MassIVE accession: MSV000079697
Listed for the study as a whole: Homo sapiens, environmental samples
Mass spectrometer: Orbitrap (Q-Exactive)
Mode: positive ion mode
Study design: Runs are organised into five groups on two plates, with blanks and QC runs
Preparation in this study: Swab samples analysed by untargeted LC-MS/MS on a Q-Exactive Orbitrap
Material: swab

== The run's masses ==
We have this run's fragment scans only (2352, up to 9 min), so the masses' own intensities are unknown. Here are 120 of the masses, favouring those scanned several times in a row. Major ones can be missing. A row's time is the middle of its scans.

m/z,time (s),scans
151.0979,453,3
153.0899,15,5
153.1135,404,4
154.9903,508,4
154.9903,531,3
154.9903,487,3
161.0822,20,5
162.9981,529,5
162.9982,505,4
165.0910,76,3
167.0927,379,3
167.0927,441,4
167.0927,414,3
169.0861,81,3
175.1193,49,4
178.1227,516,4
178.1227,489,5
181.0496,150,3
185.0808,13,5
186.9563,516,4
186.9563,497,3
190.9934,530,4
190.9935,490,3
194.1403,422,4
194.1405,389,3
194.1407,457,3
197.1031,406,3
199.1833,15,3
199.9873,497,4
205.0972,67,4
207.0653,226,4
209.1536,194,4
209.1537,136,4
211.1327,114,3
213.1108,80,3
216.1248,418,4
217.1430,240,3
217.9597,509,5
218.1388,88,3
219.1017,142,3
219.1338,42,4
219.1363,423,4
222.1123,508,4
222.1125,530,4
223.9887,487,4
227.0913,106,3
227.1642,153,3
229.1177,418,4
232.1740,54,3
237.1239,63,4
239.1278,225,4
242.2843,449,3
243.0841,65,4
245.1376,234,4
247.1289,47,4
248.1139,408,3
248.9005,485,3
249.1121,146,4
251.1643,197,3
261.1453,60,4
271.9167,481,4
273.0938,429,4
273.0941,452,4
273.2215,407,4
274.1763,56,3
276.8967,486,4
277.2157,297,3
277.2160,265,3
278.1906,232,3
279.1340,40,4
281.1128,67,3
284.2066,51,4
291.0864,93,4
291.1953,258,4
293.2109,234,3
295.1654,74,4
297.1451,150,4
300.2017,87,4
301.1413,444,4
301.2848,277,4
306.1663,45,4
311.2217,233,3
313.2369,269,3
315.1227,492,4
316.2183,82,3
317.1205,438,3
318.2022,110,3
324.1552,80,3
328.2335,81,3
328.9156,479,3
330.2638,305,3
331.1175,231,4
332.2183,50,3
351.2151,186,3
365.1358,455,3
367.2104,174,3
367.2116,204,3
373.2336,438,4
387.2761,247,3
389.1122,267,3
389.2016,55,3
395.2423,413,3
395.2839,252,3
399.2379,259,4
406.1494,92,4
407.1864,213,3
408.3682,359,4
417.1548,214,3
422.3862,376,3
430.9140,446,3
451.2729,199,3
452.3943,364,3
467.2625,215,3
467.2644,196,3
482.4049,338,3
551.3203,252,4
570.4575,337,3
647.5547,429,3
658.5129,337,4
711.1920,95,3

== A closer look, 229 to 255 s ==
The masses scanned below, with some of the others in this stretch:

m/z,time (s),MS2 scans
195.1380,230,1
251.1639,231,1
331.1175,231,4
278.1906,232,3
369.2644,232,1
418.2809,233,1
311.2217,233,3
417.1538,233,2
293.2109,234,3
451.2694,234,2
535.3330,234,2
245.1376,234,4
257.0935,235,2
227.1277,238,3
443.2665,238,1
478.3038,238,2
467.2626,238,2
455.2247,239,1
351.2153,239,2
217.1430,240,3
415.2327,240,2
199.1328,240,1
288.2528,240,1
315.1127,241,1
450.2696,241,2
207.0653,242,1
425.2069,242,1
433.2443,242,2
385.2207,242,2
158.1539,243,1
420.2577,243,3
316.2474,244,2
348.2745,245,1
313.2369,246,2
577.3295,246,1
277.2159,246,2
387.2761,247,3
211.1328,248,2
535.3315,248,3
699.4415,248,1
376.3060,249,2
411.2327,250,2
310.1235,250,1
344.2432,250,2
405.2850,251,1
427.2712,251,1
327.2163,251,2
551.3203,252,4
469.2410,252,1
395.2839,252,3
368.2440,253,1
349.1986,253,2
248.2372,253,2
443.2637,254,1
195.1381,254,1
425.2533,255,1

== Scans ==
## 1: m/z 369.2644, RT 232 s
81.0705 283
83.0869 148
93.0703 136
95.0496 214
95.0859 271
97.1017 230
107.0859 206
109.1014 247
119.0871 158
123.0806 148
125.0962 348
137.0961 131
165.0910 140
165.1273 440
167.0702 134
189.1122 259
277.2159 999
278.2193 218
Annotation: Best ion formula, uncertain: C21H37O5+. (p = 0.80).
Peaks:
- m/z 277.2159 C18H29O2+
- m/z 189.1122 C9H17O4+
- m/z 167.0702 C9H11O3+
- m/z 165.1273 C11H17O+
- m/z 165.0910 C10H13O2+
- m/z 137.0961 C9H13O+
- m/z 125.0962 C8H13O+
- m/z 123.0806 C8H11O+
- m/z 109.1014 C8H13+
- m/z 107.0859 C8H11+
- m/z 97.1017 C7H13+
- m/z 95.0859 C7H11+
- m/z 95.0496 C6H7O+
- m/z 93.0703 C7H9+
- m/z 81.0705 C6H9+

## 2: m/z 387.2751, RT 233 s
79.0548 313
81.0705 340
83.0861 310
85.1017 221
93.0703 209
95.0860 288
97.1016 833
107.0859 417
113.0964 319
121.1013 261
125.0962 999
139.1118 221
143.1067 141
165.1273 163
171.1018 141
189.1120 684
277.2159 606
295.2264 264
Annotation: Best ion formula, uncertain: C21H39O6+. Another ion of the same compound would help confirm this. (p = 0.53).
Peaks:
- m/z 295.2264 C18H31O3+
- m/z 277.2159 C18H29O2+
- m/z 189.1120 C9H17O4+
- m/z 171.1018 C9H15O3+
- m/z 165.1273 C11H17O+
- m/z 143.1067 C8H15O2+
- m/z 139.1118 C9H15O+
- m/z 125.0962 C8H13O+
- m/z 121.1013 C9H13+
- m/z 113.0964 C7H13O+
- m/z 107.0859 C8H11+
- m/z 97.1016 C7H13+
- m/z 95.0860 C7H11+
- m/z 93.0703 C7H9+
- m/z 85.1017 C6H13+
- m/z 83.0861 C6H11+
- m/z 81.0705 C6H9+
- m/z 79.0548 C6H7+

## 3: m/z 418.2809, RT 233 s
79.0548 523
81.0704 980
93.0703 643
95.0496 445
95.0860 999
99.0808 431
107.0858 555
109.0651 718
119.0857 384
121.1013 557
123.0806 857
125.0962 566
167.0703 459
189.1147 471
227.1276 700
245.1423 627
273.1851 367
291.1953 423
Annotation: Formula candidates: C21H40NO7+, score 0.52. Under C21H40NO7+: assigned product ions: 291.1953 C18H27O3+, 273.1851 C18H25O2+, 227.1276 C12H19O4+, 167.0703 C9H11O3+, 125.0962 C8H13O+, 123.0806 C8H11O+, 121.1013 C9H13+, 119.0857 C9H11+, 109.0651 C7H9O+, 107.0858 C8H11+, 99.0808 C6H11O+, 95.0860 C7H11+, 95.0496 C6H7O+, 93.0703 C7H9+, 81.0704 C6H9+, 79.0548 C6H7+.

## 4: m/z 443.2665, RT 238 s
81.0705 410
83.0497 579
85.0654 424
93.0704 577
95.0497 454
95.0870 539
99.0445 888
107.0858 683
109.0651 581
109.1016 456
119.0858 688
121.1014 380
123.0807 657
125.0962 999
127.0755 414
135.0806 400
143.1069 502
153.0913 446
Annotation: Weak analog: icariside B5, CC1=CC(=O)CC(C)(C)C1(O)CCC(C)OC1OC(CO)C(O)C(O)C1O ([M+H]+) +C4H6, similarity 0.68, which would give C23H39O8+. Low-mass fragments fit 143.1069 C8H15O2+, 135.0806 C9H11O+, 127.0755 C7H11O2+, 125.0962 C8H13O+, 123.0807 C8H11O+, 121.1014 C9H13+, 119.0858 C9H11+, 109.1016 C8H13+, 109.0651 C7H9O+, 107.0858 C8H11+, 99.0445 C5H7O2+, 95.0497 C6H7O+, 93.0704 C7H9+, 85.0654 C5H9O+, 83.0497 C5H7O+, 81.0705 C6H9+.

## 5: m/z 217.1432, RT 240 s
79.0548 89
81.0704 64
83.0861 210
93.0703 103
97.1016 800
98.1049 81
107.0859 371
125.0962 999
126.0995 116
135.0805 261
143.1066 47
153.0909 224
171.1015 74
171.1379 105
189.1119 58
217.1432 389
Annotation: [M+H]+ of C11H20O4; best candidate, uncertain: azelaic acid monoethyl ester, CCOC(=O)CCCCCCCC(=O)O. (p = 0.55).
Peaks:
- m/z 217.1432 precursor
- m/z 189.1119 C9H17O4+
- m/z 171.1379 C10H19O2+
- m/z 171.1015 C9H15O3+
- m/z 153.0909 C9H13O2+
- m/z 143.1066 C8H15O2+
- m/z 135.0805 C9H11O+
- m/z 125.0962 C8H13O+
- m/z 107.0859 C8H11+
- m/z 97.1016 C7H13+
- m/z 93.0703 C7H9+
- m/z 83.0861 C6H11+
- m/z 81.0704 C6H9+
- m/z 79.0548 C6H7+
Possible structures for C11H20O4 [M+H]+ (probability):
- 55% azelaic acid monoethyl ester, CCOC(=O)CCCCCCCC(=O)O
- 3% Undecanedioic acid, O=C(O)CCCCCCCCCC(=O)O
- 42% none of these

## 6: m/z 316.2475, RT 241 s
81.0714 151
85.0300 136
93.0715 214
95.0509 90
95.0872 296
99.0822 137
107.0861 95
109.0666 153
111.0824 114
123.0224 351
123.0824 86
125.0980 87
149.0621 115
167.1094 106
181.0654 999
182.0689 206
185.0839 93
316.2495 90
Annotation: Composition C17H34NO4+; not identified further. A better scan would help confirm this. Much of the strong signal is not assigned to this ion.

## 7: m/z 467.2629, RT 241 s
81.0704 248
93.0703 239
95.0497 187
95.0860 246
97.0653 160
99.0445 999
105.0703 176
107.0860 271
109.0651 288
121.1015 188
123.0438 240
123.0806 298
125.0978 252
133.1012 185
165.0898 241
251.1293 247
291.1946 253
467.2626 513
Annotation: Formula candidates: C25H39O8+, score 0.54. The first would be C25H38O8 as [M+H]+. Under C25H39O8+: assigned ions: 291.1946 C18H27O3+, 251.1293 C14H19O4+, 133.1012 C10H13+, 123.0806 C8H11O+, 123.0438 C7H7O2+, 121.1015 C9H13+, 109.0651 C7H9O+, 107.0860 C8H11+, 105.0703 C8H9+, 99.0445 C5H7O2+, 97.0653 C6H9O+, 95.0860 C7H11+, 95.0497 C6H7O+, 93.0703 C7H9+, 81.0704 C6H9+.

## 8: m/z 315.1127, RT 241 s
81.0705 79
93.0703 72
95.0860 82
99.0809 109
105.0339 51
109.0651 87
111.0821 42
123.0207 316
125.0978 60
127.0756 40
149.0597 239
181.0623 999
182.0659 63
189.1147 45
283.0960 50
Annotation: Low-mass fragments fit 109.0651 C7H9O+, 99.0809 C6H11O+, 95.0860 C7H11+, 93.0703 C7H9+, 81.0705 C6H9+.

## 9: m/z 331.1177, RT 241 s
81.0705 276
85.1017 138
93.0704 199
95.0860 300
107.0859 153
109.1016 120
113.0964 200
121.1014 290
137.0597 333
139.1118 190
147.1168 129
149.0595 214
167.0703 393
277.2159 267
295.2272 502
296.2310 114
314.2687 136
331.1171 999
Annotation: Composition C18H19O6+; not identified further. A better scan would help confirm this. (p = 0.91).
Peaks:
- m/z 331.1171 precursor
- m/z 167.0703 C9H11O3+
- m/z 149.0595 C9H9O2+
- m/z 147.1168 C11H15+
- m/z 137.0597 C8H9O2+
- m/z 121.1014 C9H13+
- m/z 113.0964 C7H13O+
- m/z 109.1016 C8H13+
- m/z 107.0859 C8H11+
- m/z 95.0860 C7H11+
- m/z 93.0704 C7H9+
- m/z 85.1017 C6H13+
- m/z 81.0705 C6H9+

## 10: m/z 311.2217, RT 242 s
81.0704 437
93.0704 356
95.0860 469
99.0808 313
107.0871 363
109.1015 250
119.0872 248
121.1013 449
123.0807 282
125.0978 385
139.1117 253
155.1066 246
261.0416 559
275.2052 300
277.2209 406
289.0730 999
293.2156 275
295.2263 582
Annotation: Composition C18H31O4+; not identified further. A better scan would help confirm this.

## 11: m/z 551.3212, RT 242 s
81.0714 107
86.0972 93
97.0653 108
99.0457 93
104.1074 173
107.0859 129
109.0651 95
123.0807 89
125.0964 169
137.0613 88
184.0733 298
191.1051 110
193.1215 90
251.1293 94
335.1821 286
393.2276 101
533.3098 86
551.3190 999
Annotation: Losses from the precursor: H2O to 533.3098. Low-mass fragments fit 125.0964 C8H13O+, 123.0807 C8H11O+, 109.0651 C7H9O+, 107.0859 C8H11+, 104.1074 C5H14NO+, 97.0653 C6H9O+, 86.0972 C5H12N+. Possible markers: 104.1074 (choline).

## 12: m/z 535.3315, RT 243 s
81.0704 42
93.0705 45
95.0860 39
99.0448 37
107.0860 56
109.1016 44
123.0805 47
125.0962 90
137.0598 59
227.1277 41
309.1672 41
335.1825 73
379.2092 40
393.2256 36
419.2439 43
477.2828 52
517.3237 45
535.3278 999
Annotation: Low-mass fragments fit 125.0962 C8H13O+, 123.0805 C8H11O+, 109.1016 C8H13+, 107.0860 C8H11+, 99.0448 C5H7O2+, 95.0860 C7H11+, 93.0705 C7H9+, 81.0704 C6H9+.

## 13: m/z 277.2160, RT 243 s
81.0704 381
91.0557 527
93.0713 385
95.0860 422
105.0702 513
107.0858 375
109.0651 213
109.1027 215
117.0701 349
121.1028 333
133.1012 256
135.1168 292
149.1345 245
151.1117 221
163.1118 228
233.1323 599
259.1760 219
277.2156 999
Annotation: Low-mass fragments fit 135.1168 C10H15+, 133.1012 C10H13+, 117.0701 C9H9+, 109.0651 C7H9O+, 107.0858 C8H11+, 105.0702 C8H9+, 95.0860 C7H11+, 81.0704 C6H9+.

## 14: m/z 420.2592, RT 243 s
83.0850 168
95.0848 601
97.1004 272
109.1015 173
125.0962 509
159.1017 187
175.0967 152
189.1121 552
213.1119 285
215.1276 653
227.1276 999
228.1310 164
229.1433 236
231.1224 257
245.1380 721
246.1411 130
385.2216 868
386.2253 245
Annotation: Best ion formula, uncertain: C20H38NO8+.
Peaks:
- m/z 385.2216 C20H33O7+
- m/z 245.1380 C12H21O5+
- m/z 231.1224 C11H19O5+
- m/z 229.1433 C12H21O4+
- m/z 227.1276 C12H19O4+
- m/z 215.1276 C11H19O4+
- m/z 213.1119 C11H17O4+
- m/z 189.1121 C9H17O4+
- m/z 175.0967 C8H15O4+
- m/z 159.1017 C8H15O3+
- m/z 125.0962 C8H13O+
- m/z 109.1015 C8H13+
- m/z 97.1004 C7H13+
- m/z 95.0848 C7H11+
- m/z 83.0850 C6H11+

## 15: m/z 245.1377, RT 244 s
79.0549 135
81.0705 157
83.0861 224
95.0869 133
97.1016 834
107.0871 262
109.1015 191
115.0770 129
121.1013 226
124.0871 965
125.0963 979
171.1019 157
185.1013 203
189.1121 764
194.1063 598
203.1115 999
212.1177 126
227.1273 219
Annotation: Losses from the precursor: H2O to 227.1273, C6H10O5 to 83.0861. Low-mass fragments fit 171.1019 C9H15O3+, 125.0963 C8H13O+, 121.1013 C9H13+, 109.1015 C8H13+, 97.1016 C7H13+, 83.0861 C6H11+, 81.0705 C6H9+, 79.0549 C6H7+.

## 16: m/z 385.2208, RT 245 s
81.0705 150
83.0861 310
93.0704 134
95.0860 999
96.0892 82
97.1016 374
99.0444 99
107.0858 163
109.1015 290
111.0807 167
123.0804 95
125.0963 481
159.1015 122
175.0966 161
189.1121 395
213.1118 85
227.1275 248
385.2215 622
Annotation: Best ion formula, uncertain: C20H33O7+. Another ion of the same compound would help confirm this. (p = 0.78).
Peaks:
- m/z 385.2215 precursor
- m/z 227.1275 C12H19O4+
- m/z 213.1118 C11H17O4+
- m/z 189.1121 C9H17O4+
- m/z 175.0966 C8H15O4+
- m/z 159.1015 C8H15O3+
- m/z 125.0963 C8H13O+
- m/z 123.0804 C8H11O+
- m/z 111.0807 C7H11O+
- m/z 109.1015 C8H13+
- m/z 107.0858 C8H11+
- m/z 99.0444 C5H7O2+
- m/z 97.1016 C7H13+
- m/z 95.0860 C7H11+
- m/z 93.0704 C7H9+
- m/z 83.0861 C6H11+
- m/z 81.0705 C6H9+

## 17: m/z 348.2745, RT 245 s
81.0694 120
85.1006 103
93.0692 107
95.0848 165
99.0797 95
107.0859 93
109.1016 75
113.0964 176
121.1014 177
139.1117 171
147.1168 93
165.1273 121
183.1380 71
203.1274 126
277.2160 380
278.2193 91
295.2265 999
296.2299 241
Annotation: Best ion formula, uncertain: C18H38NO5+. (p = 0.79).
Peaks:
- m/z 295.2265 C18H31O3+
- m/z 277.2160 C18H29O2+
- m/z 203.1274 C10H19O4+
- m/z 183.1380 C11H19O2+
- m/z 165.1273 C11H17O+
- m/z 147.1168 C11H15+
- m/z 139.1117 C9H15O+
- m/z 121.1014 C9H13+
- m/z 113.0964 C7H13O+
- m/z 109.1016 C8H13+
- m/z 107.0859 C8H11+
- m/z 99.0797 C6H11O+
- m/z 95.0848 C7H11+
- m/z 93.0692 C7H9+
- m/z 85.1006 C6H13+
- m/z 81.0694 C6H9+

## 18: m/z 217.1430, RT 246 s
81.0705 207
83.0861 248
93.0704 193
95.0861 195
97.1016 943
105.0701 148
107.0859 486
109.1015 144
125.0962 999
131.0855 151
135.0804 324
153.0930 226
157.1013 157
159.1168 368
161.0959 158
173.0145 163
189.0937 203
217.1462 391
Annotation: A weak lead: MG 8:0;O, C11H22O5, [M+H-H2O]+. (p = 0.67).
Peaks:
- m/z 217.1462 precursor
- m/z 135.0804 C9H11O+
- m/z 131.0855 C10H11+
- m/z 125.0962 C8H13O+
- m/z 109.1015 C8H13+
- m/z 107.0859 C8H11+
- m/z 105.0701 C8H9+
- m/z 97.1016 C7H13+
- m/z 95.0861 C7H11+
- m/z 93.0704 C7H9+
- m/z 83.0861 C6H11+
- m/z 81.0705 C6H9+

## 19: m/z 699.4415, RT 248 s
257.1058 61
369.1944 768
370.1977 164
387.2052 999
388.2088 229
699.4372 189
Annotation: Unknown.

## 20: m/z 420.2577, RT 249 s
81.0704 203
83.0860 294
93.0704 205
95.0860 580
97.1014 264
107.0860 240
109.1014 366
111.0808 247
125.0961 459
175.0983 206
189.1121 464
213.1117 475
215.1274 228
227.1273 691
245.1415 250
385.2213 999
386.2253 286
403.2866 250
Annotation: Best ion formula, uncertain: C20H38NO8+.
Peaks:
- m/z 385.2213 C20H33O7+
- m/z 227.1273 C12H19O4+
- m/z 215.1274 C11H19O4+
- m/z 213.1117 C11H17O4+
- m/z 189.1121 C9H17O4+
- m/z 125.0961 C8H13O+
- m/z 111.0808 C7H11O+
- m/z 109.1014 C8H13+
- m/z 107.0860 C8H11+
- m/z 97.1014 C7H13+
- m/z 95.0860 C7H11+
- m/z 93.0704 C7H9+
- m/z 83.0860 C6H11+
- m/z 81.0704 C6H9+

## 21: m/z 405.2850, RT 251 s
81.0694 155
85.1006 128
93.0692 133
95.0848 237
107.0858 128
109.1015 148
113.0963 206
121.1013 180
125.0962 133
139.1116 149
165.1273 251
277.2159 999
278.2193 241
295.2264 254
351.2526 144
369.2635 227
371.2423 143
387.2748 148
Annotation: A weak lead: MG 18:1;O3, C21H40O7, [M+H]+. (p = 0.53).
Peaks:
- m/z 387.2748 C21H39O6+
- m/z 371.2423 C20H35O6+
- m/z 369.2635 C21H37O5+
- m/z 351.2526 C21H35O4+
- m/z 295.2264 C18H31O3+
- m/z 277.2159 C18H29O2+
- m/z 165.1273 C11H17O+
- m/z 139.1116 C9H15O+
- m/z 125.0962 C8H13O+
- m/z 121.1013 C9H13+
- m/z 113.0963 C7H13O+
- m/z 109.1015 C8H13+
- m/z 107.0858 C8H11+
- m/z 95.0848 C7H11+
- m/z 93.0692 C7H9+
- m/z 85.1006 C6H13+
- m/z 81.0694 C6H9+

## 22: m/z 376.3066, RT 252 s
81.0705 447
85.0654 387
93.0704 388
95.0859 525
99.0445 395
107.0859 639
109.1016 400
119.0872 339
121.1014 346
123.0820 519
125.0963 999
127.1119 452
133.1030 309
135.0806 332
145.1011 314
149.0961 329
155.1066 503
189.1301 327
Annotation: Best ion formula, uncertain: C20H42NO5+. Another ion of the same compound would help confirm this. (p = 0.51).
Peaks:
- m/z 155.1066 C9H15O2+
- m/z 149.0961 C10H13O+
- m/z 145.1011 C11H13+
- m/z 135.0806 C9H11O+
- m/z 127.1119 C8H15O+
- m/z 125.0963 C8H13O+
- m/z 121.1014 C9H13+
- m/z 109.1016 C8H13+
- m/z 107.0859 C8H11+
- m/z 99.0445 C5H7O2+
- m/z 95.0859 C7H11+
- m/z 93.0704 C7H9+
- m/z 85.0654 C5H9O+
- m/z 81.0705 C6H9+

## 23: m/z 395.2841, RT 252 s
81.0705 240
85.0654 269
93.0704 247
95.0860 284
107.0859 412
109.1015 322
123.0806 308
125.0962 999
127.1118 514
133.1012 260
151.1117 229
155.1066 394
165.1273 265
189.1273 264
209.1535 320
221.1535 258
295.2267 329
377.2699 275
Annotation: Low-mass fragments fit 133.1012 C10H13+, 127.1118 C8H15O+, 125.0962 C8H13O+, 123.0806 C8H11O+, 109.1015 C8H13+, 107.0859 C8H11+, 95.0860 C7H11+, 93.0704 C7H9+, 85.0654 C5H9O+, 81.0705 C6H9+.

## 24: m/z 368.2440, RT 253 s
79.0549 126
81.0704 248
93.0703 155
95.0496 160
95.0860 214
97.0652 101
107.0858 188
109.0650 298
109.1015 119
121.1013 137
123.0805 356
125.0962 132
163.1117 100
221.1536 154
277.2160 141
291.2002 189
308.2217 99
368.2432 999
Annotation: Best ion formula, uncertain: C20H34NO5+. (p = 0.80).
Peaks:
- m/z 368.2432 precursor
- m/z 308.2217 C18H30NO3+
- m/z 277.2160 C18H29O2+
- m/z 221.1536 C14H21O2+
- m/z 163.1117 C11H15O+
- m/z 125.0962 C8H13O+
- m/z 123.0805 C8H11O+
- m/z 121.1013 C9H13+
- m/z 109.1015 C8H13+
- m/z 109.0650 C7H9O+
- m/z 107.0858 C8H11+
- m/z 97.0652 C6H9O+
- m/z 95.0860 C7H11+
- m/z 95.0496 C6H7O+
- m/z 93.0703 C7H9+
- m/z 81.0704 C6H9+
- m/z 79.0549 C6H7+

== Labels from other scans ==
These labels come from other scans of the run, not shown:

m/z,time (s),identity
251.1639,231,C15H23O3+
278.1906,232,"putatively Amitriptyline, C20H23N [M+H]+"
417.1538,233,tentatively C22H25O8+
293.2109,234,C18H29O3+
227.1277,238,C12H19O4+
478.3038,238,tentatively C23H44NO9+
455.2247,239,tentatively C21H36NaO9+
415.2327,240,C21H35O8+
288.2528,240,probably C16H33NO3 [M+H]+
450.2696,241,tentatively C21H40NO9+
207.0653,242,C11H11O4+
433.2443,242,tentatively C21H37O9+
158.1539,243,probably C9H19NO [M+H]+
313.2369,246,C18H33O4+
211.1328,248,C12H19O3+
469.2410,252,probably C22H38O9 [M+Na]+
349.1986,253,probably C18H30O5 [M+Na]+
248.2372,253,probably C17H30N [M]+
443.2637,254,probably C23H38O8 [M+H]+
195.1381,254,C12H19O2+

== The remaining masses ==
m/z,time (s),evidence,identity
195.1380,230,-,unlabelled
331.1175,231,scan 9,probably C18H19O6+
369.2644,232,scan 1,tentatively C21H37O5+
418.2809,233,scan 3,unlabelled
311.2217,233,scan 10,probably C18H31O4+
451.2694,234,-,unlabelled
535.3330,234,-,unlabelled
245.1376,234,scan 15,unlabelled
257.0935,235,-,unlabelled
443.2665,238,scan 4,unlabelled
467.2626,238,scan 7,unlabelled
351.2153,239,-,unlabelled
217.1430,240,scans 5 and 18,"tentatively azelaic acid monoethyl ester, C11H20O4 [M+H]+"
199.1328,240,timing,probably [M+H-H2O]+ of the molecule that gives 217.1430 (tentatively azelaic acid monoethyl ester)
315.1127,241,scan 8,unlabelled
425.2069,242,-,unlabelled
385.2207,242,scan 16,tentatively C20H33O7+
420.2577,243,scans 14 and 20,tentatively C20H38NO8+
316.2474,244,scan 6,probably C17H34NO4+ (the spectrum may be mixed)
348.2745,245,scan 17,tentatively C18H38NO5+
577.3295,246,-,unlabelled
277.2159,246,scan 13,unlabelled
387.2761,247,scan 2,tentatively C21H39O6+
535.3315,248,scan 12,unlabelled
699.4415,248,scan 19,unlabelled
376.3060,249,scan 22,tentatively C20H42NO5+
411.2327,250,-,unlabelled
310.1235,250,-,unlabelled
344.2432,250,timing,probably [M+NH4]+ of the molecule that gives 349.1986 (C18H30O5)
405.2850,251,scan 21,"tentatively MG 18:1;O3, C21H40O7 [M+H]+"
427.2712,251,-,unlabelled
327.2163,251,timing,probably [M+H]+ of the molecule that gives 349.1986 (C18H30O5)
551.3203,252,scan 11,unlabelled
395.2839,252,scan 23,unlabelled
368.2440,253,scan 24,tentatively C20H34NO5+
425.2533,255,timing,probably [M+H-H2O]+ of the molecule that gives 443.2637 (C23H38O8)

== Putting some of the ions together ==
- At 240 s, 2 masses probably come from one molecule, tentatively azelaic acid monoethyl ester (C11H20O4): 217.1430 [M+H]+ and 199.1328 [M+H-H2O]+.
- At 253 s, 3 masses probably come from one molecule, C18H30O5: 349.1986 [M+Na]+, 327.2163 [M+H]+ and 344.2432 [M+NH4]+.
- At 254 s, 2 masses probably come from one molecule, C23H38O8: 443.2637 [M+H]+ and 425.2533 [M+H-H2O]+.